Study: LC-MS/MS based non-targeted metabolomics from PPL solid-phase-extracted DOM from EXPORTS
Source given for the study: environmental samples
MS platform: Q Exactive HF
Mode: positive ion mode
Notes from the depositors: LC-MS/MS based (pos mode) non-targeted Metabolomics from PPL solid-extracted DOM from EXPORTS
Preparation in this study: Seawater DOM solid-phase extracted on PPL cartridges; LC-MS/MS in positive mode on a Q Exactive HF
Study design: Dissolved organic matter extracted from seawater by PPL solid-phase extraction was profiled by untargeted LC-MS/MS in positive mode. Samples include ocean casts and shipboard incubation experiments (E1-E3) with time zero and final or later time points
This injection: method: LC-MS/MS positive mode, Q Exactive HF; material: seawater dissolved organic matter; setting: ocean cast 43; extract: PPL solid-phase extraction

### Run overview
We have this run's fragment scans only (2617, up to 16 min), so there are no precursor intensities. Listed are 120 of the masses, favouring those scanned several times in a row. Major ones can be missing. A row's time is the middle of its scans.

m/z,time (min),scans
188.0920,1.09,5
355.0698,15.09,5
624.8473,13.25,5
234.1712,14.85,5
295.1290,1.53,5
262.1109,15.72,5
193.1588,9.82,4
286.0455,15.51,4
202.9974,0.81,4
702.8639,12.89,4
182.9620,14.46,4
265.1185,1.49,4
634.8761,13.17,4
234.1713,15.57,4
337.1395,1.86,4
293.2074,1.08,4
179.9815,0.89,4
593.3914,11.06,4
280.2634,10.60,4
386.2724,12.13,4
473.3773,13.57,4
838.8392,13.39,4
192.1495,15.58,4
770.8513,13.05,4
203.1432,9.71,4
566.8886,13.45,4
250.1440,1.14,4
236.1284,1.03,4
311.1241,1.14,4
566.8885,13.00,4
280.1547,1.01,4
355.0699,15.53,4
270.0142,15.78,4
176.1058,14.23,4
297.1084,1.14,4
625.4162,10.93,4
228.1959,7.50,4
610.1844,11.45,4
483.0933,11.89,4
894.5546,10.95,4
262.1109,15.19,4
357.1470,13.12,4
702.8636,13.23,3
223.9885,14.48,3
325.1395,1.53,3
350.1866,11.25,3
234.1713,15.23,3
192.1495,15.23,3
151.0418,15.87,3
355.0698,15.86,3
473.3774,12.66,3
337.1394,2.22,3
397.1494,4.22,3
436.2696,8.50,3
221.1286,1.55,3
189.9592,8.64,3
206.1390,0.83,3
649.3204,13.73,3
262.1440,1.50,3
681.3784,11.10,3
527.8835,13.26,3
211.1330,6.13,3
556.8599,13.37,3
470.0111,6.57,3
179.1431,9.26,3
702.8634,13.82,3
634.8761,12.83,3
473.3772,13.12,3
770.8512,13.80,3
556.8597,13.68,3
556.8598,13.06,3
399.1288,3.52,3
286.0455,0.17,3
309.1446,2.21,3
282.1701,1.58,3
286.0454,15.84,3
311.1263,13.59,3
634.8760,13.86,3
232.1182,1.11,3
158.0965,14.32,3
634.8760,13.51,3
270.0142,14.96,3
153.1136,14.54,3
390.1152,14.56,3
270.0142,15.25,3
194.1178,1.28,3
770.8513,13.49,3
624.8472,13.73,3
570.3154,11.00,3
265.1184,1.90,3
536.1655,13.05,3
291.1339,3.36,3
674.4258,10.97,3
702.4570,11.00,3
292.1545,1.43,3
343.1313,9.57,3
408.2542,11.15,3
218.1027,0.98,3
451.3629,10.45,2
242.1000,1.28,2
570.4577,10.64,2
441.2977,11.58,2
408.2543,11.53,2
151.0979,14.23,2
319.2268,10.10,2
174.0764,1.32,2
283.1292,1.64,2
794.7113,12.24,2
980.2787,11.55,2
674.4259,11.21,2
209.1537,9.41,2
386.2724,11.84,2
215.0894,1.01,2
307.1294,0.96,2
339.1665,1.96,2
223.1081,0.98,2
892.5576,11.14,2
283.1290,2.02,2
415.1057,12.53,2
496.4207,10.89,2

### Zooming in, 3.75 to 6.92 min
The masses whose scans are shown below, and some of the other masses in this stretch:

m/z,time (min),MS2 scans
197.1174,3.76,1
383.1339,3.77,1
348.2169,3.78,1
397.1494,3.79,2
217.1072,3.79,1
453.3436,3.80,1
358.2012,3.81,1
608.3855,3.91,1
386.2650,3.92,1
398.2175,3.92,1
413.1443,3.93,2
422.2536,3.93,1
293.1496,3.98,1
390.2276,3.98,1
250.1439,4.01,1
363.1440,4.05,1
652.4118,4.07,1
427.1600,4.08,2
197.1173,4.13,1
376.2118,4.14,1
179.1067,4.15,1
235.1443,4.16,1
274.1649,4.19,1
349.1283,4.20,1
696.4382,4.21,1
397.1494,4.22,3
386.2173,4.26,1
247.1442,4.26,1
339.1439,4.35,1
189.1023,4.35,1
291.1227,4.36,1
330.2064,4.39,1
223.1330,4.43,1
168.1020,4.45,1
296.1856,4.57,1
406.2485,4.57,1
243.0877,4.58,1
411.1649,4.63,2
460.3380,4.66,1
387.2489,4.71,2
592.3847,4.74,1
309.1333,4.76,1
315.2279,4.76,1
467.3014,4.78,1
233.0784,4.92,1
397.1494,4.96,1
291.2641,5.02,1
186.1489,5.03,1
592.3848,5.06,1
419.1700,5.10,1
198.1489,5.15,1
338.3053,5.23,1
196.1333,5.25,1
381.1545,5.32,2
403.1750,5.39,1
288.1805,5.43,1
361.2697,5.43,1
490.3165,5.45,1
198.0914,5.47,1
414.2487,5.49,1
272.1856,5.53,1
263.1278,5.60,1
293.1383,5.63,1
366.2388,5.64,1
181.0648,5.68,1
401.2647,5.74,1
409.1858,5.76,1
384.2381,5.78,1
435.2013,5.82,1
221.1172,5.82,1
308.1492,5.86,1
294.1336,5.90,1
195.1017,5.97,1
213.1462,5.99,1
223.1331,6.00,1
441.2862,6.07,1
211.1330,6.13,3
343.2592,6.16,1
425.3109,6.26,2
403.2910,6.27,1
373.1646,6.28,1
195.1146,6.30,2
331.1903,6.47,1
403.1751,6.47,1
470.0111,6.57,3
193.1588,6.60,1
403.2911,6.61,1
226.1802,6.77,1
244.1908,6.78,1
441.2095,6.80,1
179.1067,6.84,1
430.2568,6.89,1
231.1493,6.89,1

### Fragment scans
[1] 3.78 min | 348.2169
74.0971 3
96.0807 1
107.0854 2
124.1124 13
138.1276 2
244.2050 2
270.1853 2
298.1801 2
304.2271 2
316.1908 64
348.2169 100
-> Likely formula C20H29NO4 ([M+H]+, ion C20H30NO4+).
Peak assignments: 74.0971: C4H12N+ | 124.1124: C8H14N+ | 316.1908: C19H26NO3+ loss of CH4O | 348.2169: C20H30NO4+ precursor

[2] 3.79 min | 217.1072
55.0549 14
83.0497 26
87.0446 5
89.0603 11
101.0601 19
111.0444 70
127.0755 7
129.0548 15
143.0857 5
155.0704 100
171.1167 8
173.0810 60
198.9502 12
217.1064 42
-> Likely formula C10H16O5 ([M+H]+, ion C10H17O5+).
Peak assignments: 55.0549: C4H7+ loss of C6H10O5 | 83.0497: C5H7O+ loss of C5H10O4 | 87.0446: C4H7O2+ loss of C6H10O3 | 89.0603: C4H9O2+ loss of C6H8O3 | 101.0601: C5H9O2+ loss of C5H8O3 | 111.0444: C6H7O2+ loss of C4H10O3 | 127.0755: C7H11O2+ loss of C3H6O3 | 129.0548: C6H9O3+ loss of C4H8O2 | 155.0704: C8H11O3+ loss of C2H6O2 | 173.0810: C8H13O4+ loss of C2H4O | 217.1064: C10H17O5+ precursor

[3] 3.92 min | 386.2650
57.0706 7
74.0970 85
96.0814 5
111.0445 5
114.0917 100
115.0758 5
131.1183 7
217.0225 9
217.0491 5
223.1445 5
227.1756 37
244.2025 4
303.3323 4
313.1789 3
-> Likely formula C19H35N3O5 ([M+H]+, ion C19H36N3O5+).
Peak assignments: 57.0706: C4H9+ | 74.0970: C4H12N+ | 96.0814: C6H10N+ | 111.0445: C6H7O2+ | 114.0917: C6H12NO+ | 115.0758: C6H11O2+ | 131.1183: C6H15N2O+ | 223.1445: C12H19N2O2+ loss of C7H17NO3 | 227.1756: C12H23N2O2+ loss of C7H13NO3

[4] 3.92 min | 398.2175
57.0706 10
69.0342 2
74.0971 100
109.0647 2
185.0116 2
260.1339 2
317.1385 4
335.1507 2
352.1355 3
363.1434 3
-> Tentative composition C20H32NO7+.
Peak assignments: 57.0706: C4H9+ | 74.0971: C4H12N+

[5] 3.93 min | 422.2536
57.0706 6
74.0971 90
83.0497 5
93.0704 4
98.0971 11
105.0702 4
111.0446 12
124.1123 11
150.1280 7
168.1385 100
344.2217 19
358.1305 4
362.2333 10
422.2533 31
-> Ion formula C23H36NO6+; adduct and structure open.
Peak assignments: 57.0706: C4H9+ | 74.0971: C4H12N+ | 83.0497: C5H7O+ | 93.0704: C7H9+ | 98.0971: C6H12N+ | 111.0446: C6H7O2+ | 124.1123: C8H14N+ | 150.1280: C10H16N+ | 168.1385: C10H18NO+ | 362.2333: C21H32NO4+ loss of C2H4O2 | 422.2533: C23H36NO6+ precursor

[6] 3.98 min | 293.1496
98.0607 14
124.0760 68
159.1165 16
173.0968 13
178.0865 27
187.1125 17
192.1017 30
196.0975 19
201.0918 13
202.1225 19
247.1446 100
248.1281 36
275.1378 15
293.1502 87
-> Ion formula C15H21N2O4+; adduct and structure open.
Peak assignments: 98.0607: C5H8NO+ loss of C10H13NO3 | 124.0760: C7H10NO+ loss of C8H11NO3 | 159.1165: C12H15+ loss of C3H6N2O4 | 173.0968: C12H13O+ loss of C3H8N2O3 | 178.0865: C10H12NO2+ loss of C5H9NO2 | 187.1125: C13H15O+ loss of C2H6N2O3 | 192.1017: C11H14NO2+ loss of C4H7NO2 | 196.0975: C10H14NO3+ loss of C5H7NO | 201.0918: C13H13O2+ loss of C2H8N2O2 | 202.1225: C13H16NO+ loss of C2H5NO3 | 247.1446: C14H19N2O2+ loss of CH2O2 | 248.1281: C14H18NO3+ loss of CH3NO | 293.1502: C15H21N2O4+ precursor

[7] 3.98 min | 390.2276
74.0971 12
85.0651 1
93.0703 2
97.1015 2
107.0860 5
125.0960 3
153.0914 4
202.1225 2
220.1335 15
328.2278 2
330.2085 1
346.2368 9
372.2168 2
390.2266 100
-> Ion formula C22H32NO5+; adduct and structure open.
Peak assignments: 74.0971: C4H12N+ | 85.0651: C5H9O+ | 93.0703: C7H9+ | 97.1015: C7H13+ | 107.0860: C8H11+ | 125.0960: C8H13O+ | 153.0914: C9H13O2+ | 202.1225: C13H16NO+ loss of C9H16O4 | 220.1335: C13H18NO2+ loss of C9H14O3 | 328.2278: C21H30NO2+ loss of CH2O3 | 390.2266: C22H32NO5+ precursor

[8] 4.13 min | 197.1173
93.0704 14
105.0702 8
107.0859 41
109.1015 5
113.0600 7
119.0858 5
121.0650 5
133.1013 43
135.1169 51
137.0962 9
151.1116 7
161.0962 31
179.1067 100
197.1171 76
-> Neutral formula C11H16O3 ([M+H]+); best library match Loliolide, SMILES CC1(C)CC(O)CC2(C)OC(=O)C=C12. (Organoheterocyclic compounds > Benzofurans).
Peak assignments: 93.0704: C7H9+ loss of C4H8O3 | 105.0702: C8H9+ loss of C3H8O3 | 107.0859: C8H11+ loss of C3H6O3 | 109.1015: C8H13+ loss of C3H4O3 | 113.0600: C6H9O2+ loss of C5H8O | 119.0858: C9H11+ loss of C2H6O3 | 121.0650: C8H9O+ loss of C3H8O2 | 133.1013: C10H13+ loss of CH2O2 + H2O | 135.1169: C10H15+ loss of CH2O3 | 137.0962: C9H13O+ loss of C2H4O2 | 151.1116: C10H15O+ loss of CH2O2 | 161.0962: C11H13O+ loss of 2 H2O | 179.1067: C11H15O2+ loss of H2O | 197.1171: C11H17O3+ precursor

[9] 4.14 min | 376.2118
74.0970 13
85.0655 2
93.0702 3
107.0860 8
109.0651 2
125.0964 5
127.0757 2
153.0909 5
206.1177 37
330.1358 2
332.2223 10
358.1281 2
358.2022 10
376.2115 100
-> Ion formula C21H30NO5+; adduct and structure open.
Peak assignments: 74.0970: C4H12N+ | 85.0655: C5H9O+ | 93.0702: C7H9+ | 107.0860: C8H11+ | 109.0651: C7H9O+ | 125.0964: C8H13O+ | 127.0757: C7H11O2+ | 153.0909: C9H13O2+ | 206.1177: C12H16NO2+ loss of C9H14O3 | 332.2223: C20H30NO3+ loss of CO2 | 358.2022: C21H28NO4+ loss of H2O | 376.2115: C21H30NO5+ precursor

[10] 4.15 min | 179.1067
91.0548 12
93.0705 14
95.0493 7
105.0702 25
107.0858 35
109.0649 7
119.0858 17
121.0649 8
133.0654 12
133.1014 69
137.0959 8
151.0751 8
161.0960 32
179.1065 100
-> Comes out with scan 8, and the two masses fit one molecule, C11H16O3, as [M+H]+ there and [M+H-H2O]+ here. So this ion is probably C11H15O2+.
Peak assignments: 91.0548: C7H7+ loss of C4H8O2 | 93.0705: C7H9+ loss of C4H6O2 | 95.0493: C6H7O+ loss of C5H8O | 105.0702: C8H9+ loss of C3H6O2 | 107.0858: C8H11+ loss of C3H4O2 | 109.0649: C7H9O+ loss of C4H6O | 119.0858: C9H11+ loss of C2H4O2 | 121.0649: C8H9O+ loss of C3H6O | 133.0654: C9H9O+ loss of C2H6O | 133.1014: C10H13+ loss of CH2O2 | 137.0959: C9H13O+ loss of C2H2O | 151.0751: C9H11O2+ loss of C2H4 | 161.0960: C11H13O+ loss of H2O | 179.1065: C11H15O2+ precursor
Candidates, with the chance of each: Loliolide, CC1(C)CC(O)CC2(C)OC(=O)C=C12 as [M+H-H2O]+ (0.19) | 4a,7-dimethyl-6,8a-dihydro-5H-chromen-2-one, CC1=CC2OC(=O)C=CC2(C)CC1 as [M+H]+ (0.04) | not listed (0.77)

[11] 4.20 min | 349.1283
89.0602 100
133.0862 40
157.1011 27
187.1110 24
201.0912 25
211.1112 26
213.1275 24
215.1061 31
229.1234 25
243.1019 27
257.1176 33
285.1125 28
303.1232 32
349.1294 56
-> Likely formula C18H20O7 ([M+H]+, ion C18H21O7+).
Peak assignments: 89.0602: C4H9O2+ | 133.0862: C6H13O3+ | 157.1011: C12H13+ loss of C6H8O7 | 201.0912: C13H13O2+ loss of C5H8O5 | 213.1275: C15H17O+ loss of C3H4O6 | 229.1234: C15H17O2+ loss of C3H4O5 | 243.1019: C15H15O3+ loss of C3H6O4 | 257.1176: C16H17O3+ loss of C2H4O4 | 285.1125: C17H17O4+ loss of CH2O2 + H2O | 303.1232: C17H19O5+ loss of CH2O2 | 349.1294: C18H21O7+ precursor

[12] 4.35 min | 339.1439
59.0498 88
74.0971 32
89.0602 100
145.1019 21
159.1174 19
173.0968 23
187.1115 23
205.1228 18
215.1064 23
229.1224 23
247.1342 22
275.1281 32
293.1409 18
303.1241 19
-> Likely formula C17H22O7 ([M+H]+, ion C17H23O7+).
Peak assignments: 59.0498: C3H7O+ | 89.0602: C4H9O2+ | 145.1019: C11H13+ loss of C6H10O7 | 159.1174: C12H15+ loss of C5H8O7 | 173.0968: C12H13O+ loss of C5H10O6 | 187.1115: C13H15O+ loss of C4H8O6 | 205.1228: C13H17O2+ loss of C4H6O5 | 215.1064: C14H15O2+ loss of C3H8O5 | 229.1224: C15H17O2+ loss of C2H6O5 | 247.1342: C15H19O3+ loss of C2H4O4 | 275.1281: C16H19O4+ loss of CH2O2 + H2O | 303.1241: C17H19O5+ loss of 2 H2O

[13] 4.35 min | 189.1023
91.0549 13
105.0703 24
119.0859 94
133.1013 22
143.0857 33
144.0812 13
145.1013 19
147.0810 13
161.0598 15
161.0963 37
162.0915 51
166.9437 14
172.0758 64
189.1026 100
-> Ion formula C11H13N2O+; adduct and structure open.
Peak assignments: 91.0549: C7H7+ loss of C4H6N2O | 105.0703: C8H9+ loss of C3H4N2O | 119.0859: C9H11+ loss of C2H2N2O | 133.1013: C10H13+ loss of CN2O | 144.0812: C10H10N+ loss of CH3NO | 147.0810: C10H11O+ loss of CH2N2 | 162.0915: C10H12NO+ loss of HCN | 172.0758: C11H10NO+ loss of NH3 | 189.1026: C11H13N2O+ precursor

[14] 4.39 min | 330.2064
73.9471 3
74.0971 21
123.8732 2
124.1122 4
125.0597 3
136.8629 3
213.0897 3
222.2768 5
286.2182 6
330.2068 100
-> Tentative composition C20H28NO3+.
Peak assignments: 74.0971: C4H12N+ | 124.1122: C8H14N+ | 125.0597: C7H9O2+ | 286.2182: C19H28NO+ loss of CO2 | 330.2068: C20H28NO3+ precursor

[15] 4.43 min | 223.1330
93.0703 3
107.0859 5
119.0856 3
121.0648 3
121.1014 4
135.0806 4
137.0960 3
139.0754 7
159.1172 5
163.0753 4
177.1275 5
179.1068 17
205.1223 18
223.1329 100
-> Likely formula C13H18O3 ([M+H]+, ion C13H19O3+).
Peak assignments: 93.0703: C7H9+ loss of C6H10O3 | 107.0859: C8H11+ loss of C5H8O3 | 119.0856: C9H11+ loss of C4H8O3 | 121.0648: C8H9O+ loss of C5H10O2 | 121.1014: C9H13+ loss of C4H6O3 | 135.0806: C9H11O+ loss of C4H8O2 | 137.0960: C9H13O+ loss of C4H6O2 | 139.0754: C8H11O2+ loss of C5H8O | 159.1172: C12H15+ loss of CH2O2 + H2O | 163.0753: C10H11O2+ loss of C3H8O | 177.1275: C12H17O+ loss of CH2O2 | 179.1068: C11H15O2+ loss of C2H4O | 205.1223: C13H17O2+ loss of H2O | 223.1329: C13H19O3+ precursor

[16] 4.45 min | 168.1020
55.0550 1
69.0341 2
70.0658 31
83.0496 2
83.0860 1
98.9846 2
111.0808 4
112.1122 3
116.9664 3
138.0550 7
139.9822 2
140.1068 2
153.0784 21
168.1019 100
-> Ion formula C9H14NO2+; adduct and structure open.
Peak assignments: 55.0550: C4H7+ loss of C5H7NO2 | 69.0341: C4H5O+ loss of C5H9NO | 70.0658: C4H8N+ loss of C5H6O2 | 83.0496: C5H7O+ loss of C4H7NO | 111.0808: C7H11O+ loss of C2H3NO | 112.1122: C7H14N+ loss of C2O2 | 138.0550: C7H8NO2+ loss of C2H6 | 140.1068: C8H14NO+ loss of CO | 153.0784: C8H11NO2+• | 168.1019: C9H14NO2+ precursor

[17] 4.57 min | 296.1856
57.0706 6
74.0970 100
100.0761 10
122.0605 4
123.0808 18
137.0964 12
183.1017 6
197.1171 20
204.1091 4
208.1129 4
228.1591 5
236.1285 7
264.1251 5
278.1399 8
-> Ion formula C16H26NO4+; adduct and structure open.
Peak assignments: 57.0706: C4H9+ | 74.0970: C4H12N+ | 100.0761: C5H10NO+ loss of C11H16O3 | 123.0808: C8H11O+ loss of C8H15NO3 | 137.0964: C9H13O+ loss of C7H13NO3 | 183.1017: C10H15O3+ loss of C6H11NO | 197.1171: C11H17O3+ loss of C5H9NO | 208.1129: C15H14N+ | 236.1285: C13H18NO3+ loss of C3H8O

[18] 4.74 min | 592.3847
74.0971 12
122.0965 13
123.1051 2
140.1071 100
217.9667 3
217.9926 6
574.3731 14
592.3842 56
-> Ion formula C33H54NO8+; adduct and structure open.
Peak assignments: 74.0971: C4H12N+ | 122.0965: C8H12N+ | 140.1071: C8H14NO+ | 592.3842: C33H54NO8+ precursor

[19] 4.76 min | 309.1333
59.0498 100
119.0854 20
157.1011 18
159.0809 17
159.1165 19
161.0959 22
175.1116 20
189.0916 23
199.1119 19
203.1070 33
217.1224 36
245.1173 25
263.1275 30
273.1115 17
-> Likely formula C16H20O6 ([M+H]+, ion C16H21O6+).
Peak assignments: 59.0498: C3H7O+ | 119.0854: C9H11+ loss of C7H10O6 | 157.1011: C12H13+ loss of C4H8O6 | 159.0809: C11H11O+ loss of C5H10O5 | 159.1165: C12H15+ loss of C4H6O6 | 161.0959: C11H13O+ loss of C5H8O5 | 175.1116: C12H15O+ loss of C4H6O5 | 189.0916: C12H13O2+ loss of C4H8O4 | 199.1119: C14H15O+ loss of C2H6O5 | 203.1070: C13H15O2+ loss of C3H6O4 | 217.1224: C14H17O2+ loss of C2H4O4 | 245.1173: C15H17O3+ loss of CH2O2 + H2O

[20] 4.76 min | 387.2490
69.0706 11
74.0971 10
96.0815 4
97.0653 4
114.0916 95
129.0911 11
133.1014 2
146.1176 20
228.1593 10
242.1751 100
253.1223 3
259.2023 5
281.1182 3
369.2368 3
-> Likely formula C19H34N2O6 ([M+H]+, ion C19H35N2O6+).
Peak assignments: 69.0706: C5H9+ | 74.0971: C4H12N+ | 96.0815: C6H10N+ | 114.0916: C6H12NO+ | 129.0911: C7H13O2+ | 146.1176: C7H16NO2+ | 228.1593: C12H22NO3+ loss of C7H13NO3 | 242.1751: C13H24NO3+ loss of C6H11NO3 | 259.2023: C13H27N2O3+ loss of C6H8O3
Candidates for C19H34N2O6 [M+H]+, with the chance of each: COC(=O)CCCCCNC(=O)CCCCCNC(=O)CCCCC(=O)O (in silico) (0.16) | not listed (0.84)

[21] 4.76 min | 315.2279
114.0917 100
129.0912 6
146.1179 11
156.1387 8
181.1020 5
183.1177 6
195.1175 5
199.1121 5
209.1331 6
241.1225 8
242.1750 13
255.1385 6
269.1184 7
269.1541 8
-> Likely formula C16H30N2O4 ([M+H]+, ion C16H31N2O4+).
Peak assignments: 114.0917: C6H12NO+ | 129.0912: C7H13O2+ loss of C9H18N2O2 | 146.1179: C7H16NO2+ loss of C9H15NO2 | 156.1387: C9H18NO+ loss of C7H13NO3 | 183.1177: C14H15+ | 242.1750: C13H24NO3+ loss of C3H7NO
Candidates for C16H30N2O4 [M+H]+, with the chance of each: CC(=O)NCCCCNC(=O)CCCCCCCCC(=O)O (in silico) (0.11) | not listed (0.89)

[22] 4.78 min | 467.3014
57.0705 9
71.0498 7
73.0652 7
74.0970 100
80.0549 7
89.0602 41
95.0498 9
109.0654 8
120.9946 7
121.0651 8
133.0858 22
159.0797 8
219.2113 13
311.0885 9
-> Small ions: 121.0651 C8H9O+, 109.0654 C7H9O+, 95.0498 C6H7O+, 89.0602 C4H9O2+, 74.0970 C4H12N+, 73.0652 C4H9O+, 71.0498 C4H7O+, 57.0705 C4H9+. No confident formula. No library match.

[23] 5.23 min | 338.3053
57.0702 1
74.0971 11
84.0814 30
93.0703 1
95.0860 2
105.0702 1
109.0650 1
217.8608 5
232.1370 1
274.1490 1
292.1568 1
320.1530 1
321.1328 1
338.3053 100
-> Ion formula C21H40NO2+; adduct and structure open.
Peak assignments: 74.0971: C4H12N+ | 84.0814: C5H10N+ | 95.0860: C7H11+ | 109.0650: C7H9O+ | 338.3053: C21H40NO2+ precursor

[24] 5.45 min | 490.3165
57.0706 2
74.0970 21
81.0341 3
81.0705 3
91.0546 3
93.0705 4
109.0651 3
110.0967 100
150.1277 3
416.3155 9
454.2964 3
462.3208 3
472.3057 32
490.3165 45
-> Ion formula C28H44NO6+; adduct and structure open.
Peak assignments: 74.0970: C4H12N+ | 110.0967: C7H12N+ | 490.3165: C28H44NO6+ precursor
Candidates for C28H43NO6 [M+H]+, with the chance of each: Borrelidin, CC1CC(C)CC(C)C(O)C(C#N)=CC=CCC(C2CCCC2C(=O)O)OC(=O)CC(O)C(C)C1 (0.14) | not listed (0.86)

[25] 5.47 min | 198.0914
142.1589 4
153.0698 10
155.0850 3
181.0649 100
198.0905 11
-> Ion formula C13H12NO+; adduct and structure open.
Peak assignments: 153.0698: C12H9+ loss of CH3NO | 181.0649: C13H9O+ loss of NH3 | 198.0905: C13H12NO+ precursor

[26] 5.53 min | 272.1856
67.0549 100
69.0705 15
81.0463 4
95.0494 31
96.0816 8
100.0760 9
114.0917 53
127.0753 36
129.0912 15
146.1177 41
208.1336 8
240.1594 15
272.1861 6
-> Likely formula C14H25NO4 ([M+H]+, ion C14H26NO4+). Class: Fatty Acyls.
Peak assignments: 67.0549: C5H7+ | 69.0705: C5H9+ | 95.0494: C6H7O+ loss of C8H19NO3 | 96.0816: C6H10N+ loss of C8H16O4 | 100.0760: C5H10NO+ loss of C9H16O3 | 114.0917: C6H12NO+ loss of C8H14O3 | 127.0753: C7H11O2+ loss of C7H15NO2 | 129.0912: C7H13O2+ loss of C7H13NO2 | 146.1177: C7H16NO2+ loss of C7H10O2 | 208.1336: C12H18NO2+ | 240.1594: C13H22NO3+ loss of CH4O | 272.1861: C14H26NO4+ precursor

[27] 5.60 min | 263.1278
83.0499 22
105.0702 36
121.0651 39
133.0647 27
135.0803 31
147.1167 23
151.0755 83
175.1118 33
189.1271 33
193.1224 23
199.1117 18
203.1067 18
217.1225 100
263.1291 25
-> Ion formula C15H19O4+; adduct and structure open.
Peak assignments: 83.0499: C5H7O+ loss of C10H12O3 | 105.0702: C8H9+ loss of C7H10O4 | 121.0651: C8H9O+ loss of C7H10O3 | 133.0647: C9H9O+ loss of C6H10O3 | 135.0803: C9H11O+ loss of C6H8O3 | 147.1167: C11H15+ loss of C4H4O4 | 151.0755: C9H11O2+ loss of C6H8O2 | 175.1118: C12H15O+ loss of C3H4O3 | 189.1271: C13H17O+ loss of C2H2O3 | 193.1224: C12H17O2+ loss of C3H2O2 | 199.1117: C14H15O+ loss of CH2O2 + H2O | 203.1067: C13H15O2+ loss of C2H4O2 | 217.1225: C14H17O2+ loss of CH2O2 | 263.1291: C15H19O4+ precursor

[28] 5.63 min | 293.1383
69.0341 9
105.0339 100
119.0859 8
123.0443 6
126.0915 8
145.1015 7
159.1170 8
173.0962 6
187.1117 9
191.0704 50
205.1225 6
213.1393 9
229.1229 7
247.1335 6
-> Likely formula C16H20O5 ([M+H]+, ion C16H21O5+).
Peak assignments: 69.0341: C4H5O+ | 105.0339: C7H5O+ loss of C9H16O4 | 119.0859: C9H11+ loss of C7H10O5 | 123.0443: C7H7O2+ loss of C9H14O3 | 145.1015: C11H13+ loss of C5H8O5 | 159.1170: C12H15+ loss of C4H6O5 | 173.0962: C12H13O+ loss of C4H8O4 | 187.1117: C13H15O+ loss of C3H6O4 | 191.0704: C11H11O3+ loss of C5H10O2 | 205.1225: C13H17O2+ loss of C3H4O3 | 229.1229: C15H17O2+ loss of CH2O2 + H2O | 247.1335: C15H19O3+ loss of CH2O2

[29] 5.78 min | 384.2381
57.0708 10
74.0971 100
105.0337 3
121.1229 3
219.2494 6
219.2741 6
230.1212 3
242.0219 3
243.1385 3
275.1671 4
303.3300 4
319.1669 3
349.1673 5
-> Ion formula C20H34NO6+; adduct and structure open. Another ion of the same compound would help confirm this.
Peak assignments: 57.0708: C4H9+ | 74.0971: C4H12N+

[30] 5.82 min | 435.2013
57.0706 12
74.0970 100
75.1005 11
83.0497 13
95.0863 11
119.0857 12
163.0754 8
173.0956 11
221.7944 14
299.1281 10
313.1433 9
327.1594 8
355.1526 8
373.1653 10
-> Small ions: 119.0857 C9H11+, 95.0863 C7H11+, 83.0497 C5H7O+, 74.0970 C4H12N+. No confident formula. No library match.

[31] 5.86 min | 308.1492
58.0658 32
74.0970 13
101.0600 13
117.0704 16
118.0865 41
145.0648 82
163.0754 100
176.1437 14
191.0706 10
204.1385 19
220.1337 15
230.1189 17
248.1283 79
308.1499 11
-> Likely formula C16H21NO5 ([M+H]+, ion C16H22NO5+). Class: Carboxylic acids and derivatives.
Peak assignments: 58.0658: C3H8N+ | 74.0970: C4H12N+ | 101.0600: C5H9O2+ | 117.0704: C9H9+ loss of C7H13NO5 | 118.0865: C5H12NO2+ loss of C11H10O3 | 145.0648: C10H9O+ loss of C6H13NO4 | 163.0754: C10H11O2+ loss of C6H11NO3 | 176.1437: C12H18N+ loss of C4H4O5 | 191.0706: C11H11O3+ loss of C5H11NO2 | 204.1385: C13H18NO+ loss of C3H4O4 | 220.1337: C13H18NO2+ loss of C3H4O3 | 230.1189: C14H16NO2+ loss of C2H6O3 | 248.1283: C14H18NO3+ loss of C2H4O2 | 308.1499: C16H22NO5+ precursor

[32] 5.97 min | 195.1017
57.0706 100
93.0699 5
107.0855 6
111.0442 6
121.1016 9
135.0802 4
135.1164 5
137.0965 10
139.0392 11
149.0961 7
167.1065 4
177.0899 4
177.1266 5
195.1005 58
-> Neutral losses: C4H8 to 139.0392. Small ions: 149.0961 C10H13O+, 139.0392 C7H7O3+, 137.0965 C9H13O+, 121.1016 C9H13+, 111.0442 C6H7O2+, 107.0855 C8H11+, 93.0699 C7H9+. No confident formula. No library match.

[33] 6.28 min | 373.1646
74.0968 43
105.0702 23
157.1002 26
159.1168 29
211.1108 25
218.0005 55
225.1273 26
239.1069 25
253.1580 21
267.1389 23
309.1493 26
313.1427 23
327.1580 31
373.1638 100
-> Ion formula C21H25O6+; adduct and structure open.
Peak assignments: 105.0702: C8H9+ | 159.1168: C12H15+ | 225.1273: C16H17O+ loss of C5H8O5 | 239.1069: C16H15O2+ loss of C5H10O4 | 267.1389: C18H19O2+ loss of C3H6O4 | 309.1493: C20H21O3+ loss of CH2O2 + H2O | 373.1638: C21H25O6+ precursor

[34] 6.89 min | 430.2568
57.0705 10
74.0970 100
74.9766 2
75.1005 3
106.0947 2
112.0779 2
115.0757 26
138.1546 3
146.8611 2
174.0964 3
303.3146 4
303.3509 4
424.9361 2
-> Small ions: 115.0757 C6H11O2+, 74.0970 C4H12N+, 57.0705 C4H9+. Formula candidates: C18H41NO8P+ 0.45. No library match.

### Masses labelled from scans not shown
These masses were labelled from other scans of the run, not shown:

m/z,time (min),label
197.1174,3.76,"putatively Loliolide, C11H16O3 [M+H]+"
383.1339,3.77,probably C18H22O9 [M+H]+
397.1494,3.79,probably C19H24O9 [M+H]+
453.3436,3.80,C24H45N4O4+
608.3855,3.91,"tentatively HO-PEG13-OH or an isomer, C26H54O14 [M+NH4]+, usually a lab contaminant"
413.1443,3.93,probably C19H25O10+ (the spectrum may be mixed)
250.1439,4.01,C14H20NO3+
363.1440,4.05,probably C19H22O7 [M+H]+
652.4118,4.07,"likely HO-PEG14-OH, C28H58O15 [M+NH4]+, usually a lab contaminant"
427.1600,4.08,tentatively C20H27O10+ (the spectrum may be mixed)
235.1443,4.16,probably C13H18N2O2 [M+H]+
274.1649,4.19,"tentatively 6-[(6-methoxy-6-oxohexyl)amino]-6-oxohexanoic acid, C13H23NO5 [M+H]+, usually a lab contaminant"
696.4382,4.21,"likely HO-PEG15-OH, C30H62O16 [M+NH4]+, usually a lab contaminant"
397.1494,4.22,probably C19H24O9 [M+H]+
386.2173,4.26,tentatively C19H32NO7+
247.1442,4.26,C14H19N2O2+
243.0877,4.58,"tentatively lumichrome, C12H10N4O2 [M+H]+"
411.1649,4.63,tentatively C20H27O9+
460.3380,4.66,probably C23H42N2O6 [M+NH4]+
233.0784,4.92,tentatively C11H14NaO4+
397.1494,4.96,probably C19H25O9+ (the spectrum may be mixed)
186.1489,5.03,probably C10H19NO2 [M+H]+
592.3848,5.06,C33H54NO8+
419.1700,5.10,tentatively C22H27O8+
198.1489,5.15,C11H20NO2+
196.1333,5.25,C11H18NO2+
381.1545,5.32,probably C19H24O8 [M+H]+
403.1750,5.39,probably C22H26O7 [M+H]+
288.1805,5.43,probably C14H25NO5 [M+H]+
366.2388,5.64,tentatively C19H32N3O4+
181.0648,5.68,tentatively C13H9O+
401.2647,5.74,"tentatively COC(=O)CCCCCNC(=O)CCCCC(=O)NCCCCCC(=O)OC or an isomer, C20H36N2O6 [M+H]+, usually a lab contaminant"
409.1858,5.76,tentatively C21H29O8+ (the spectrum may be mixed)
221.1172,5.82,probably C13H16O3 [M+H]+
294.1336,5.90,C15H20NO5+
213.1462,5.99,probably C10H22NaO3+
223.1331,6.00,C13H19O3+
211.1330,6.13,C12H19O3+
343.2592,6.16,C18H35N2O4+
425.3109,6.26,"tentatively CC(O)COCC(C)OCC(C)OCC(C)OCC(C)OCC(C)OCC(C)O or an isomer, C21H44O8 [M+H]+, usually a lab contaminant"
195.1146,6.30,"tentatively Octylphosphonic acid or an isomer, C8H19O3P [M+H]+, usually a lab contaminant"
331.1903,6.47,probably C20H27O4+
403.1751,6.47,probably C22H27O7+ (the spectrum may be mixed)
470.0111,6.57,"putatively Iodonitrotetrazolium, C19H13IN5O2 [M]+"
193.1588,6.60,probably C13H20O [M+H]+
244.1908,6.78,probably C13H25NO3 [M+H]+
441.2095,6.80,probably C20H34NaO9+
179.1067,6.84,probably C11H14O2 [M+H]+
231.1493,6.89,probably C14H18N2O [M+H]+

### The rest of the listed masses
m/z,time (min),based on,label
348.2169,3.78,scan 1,probably C20H29NO4 [M+H]+
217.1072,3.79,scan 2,probably C10H16O5 [M+H]+
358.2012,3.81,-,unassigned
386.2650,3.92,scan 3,probably C19H35N3O5 [M+H]+
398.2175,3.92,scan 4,tentatively C20H32NO7+
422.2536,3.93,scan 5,C23H36NO6+
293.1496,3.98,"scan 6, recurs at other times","C15H21N2O4+ (perhaps background, or a peak's tail)"
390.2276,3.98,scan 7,C22H32NO5+
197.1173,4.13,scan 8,"putatively Loliolide, C11H16O3 [M+H]+"
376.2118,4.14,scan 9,C21H30NO5+
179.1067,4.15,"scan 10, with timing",probably [M+H-H2O]+ of the molecule that gives 197.1173 (putatively Loliolide)
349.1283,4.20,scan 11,probably C18H20O7 [M+H]+
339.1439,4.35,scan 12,probably C17H22O7 [M+H]+
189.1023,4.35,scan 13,C11H13N2O+
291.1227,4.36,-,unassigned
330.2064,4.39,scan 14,tentatively C20H28NO3+
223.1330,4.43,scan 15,probably C13H18O3 [M+H]+
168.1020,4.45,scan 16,C9H14NO2+
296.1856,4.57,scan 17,C16H26NO4+
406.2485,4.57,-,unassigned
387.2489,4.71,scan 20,probably C19H34N2O6 [M+H]+
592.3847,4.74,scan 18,C33H54NO8+
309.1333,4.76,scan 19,probably C16H20O6 [M+H]+
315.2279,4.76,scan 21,probably C16H30N2O4 [M+H]+
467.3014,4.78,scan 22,unassigned
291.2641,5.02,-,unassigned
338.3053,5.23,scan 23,C21H40NO2+
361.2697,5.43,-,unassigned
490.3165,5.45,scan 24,C28H44NO6+
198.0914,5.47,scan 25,C13H12NO+
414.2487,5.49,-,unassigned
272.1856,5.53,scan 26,probably C14H25NO4 [M+H]+
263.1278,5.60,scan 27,C15H19O4+
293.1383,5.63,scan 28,probably C16H20O5 [M+H]+
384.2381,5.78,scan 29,probably C20H34NO6+
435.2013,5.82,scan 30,unassigned
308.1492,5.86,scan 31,probably C16H21NO5 [M+H]+
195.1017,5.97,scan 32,unassigned
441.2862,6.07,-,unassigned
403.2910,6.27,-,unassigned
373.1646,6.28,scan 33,C21H25O6+
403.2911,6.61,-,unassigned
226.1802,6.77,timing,probably [M+H-H2O]+ of the molecule that gives 244.1908 (C13H25NO3)
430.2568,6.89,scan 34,unassigned

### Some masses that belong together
- At 4.13 min, 2 masses probably come from one molecule, putatively Loliolide (C11H16O3): 197.1173 [M+H]+ and 179.1067 [M+H-H2O]+.
- At 6.78 min, 2 masses probably come from one molecule, C13H25NO3: 244.1908 [M+H]+ and 226.1802 [M+H-H2O]+.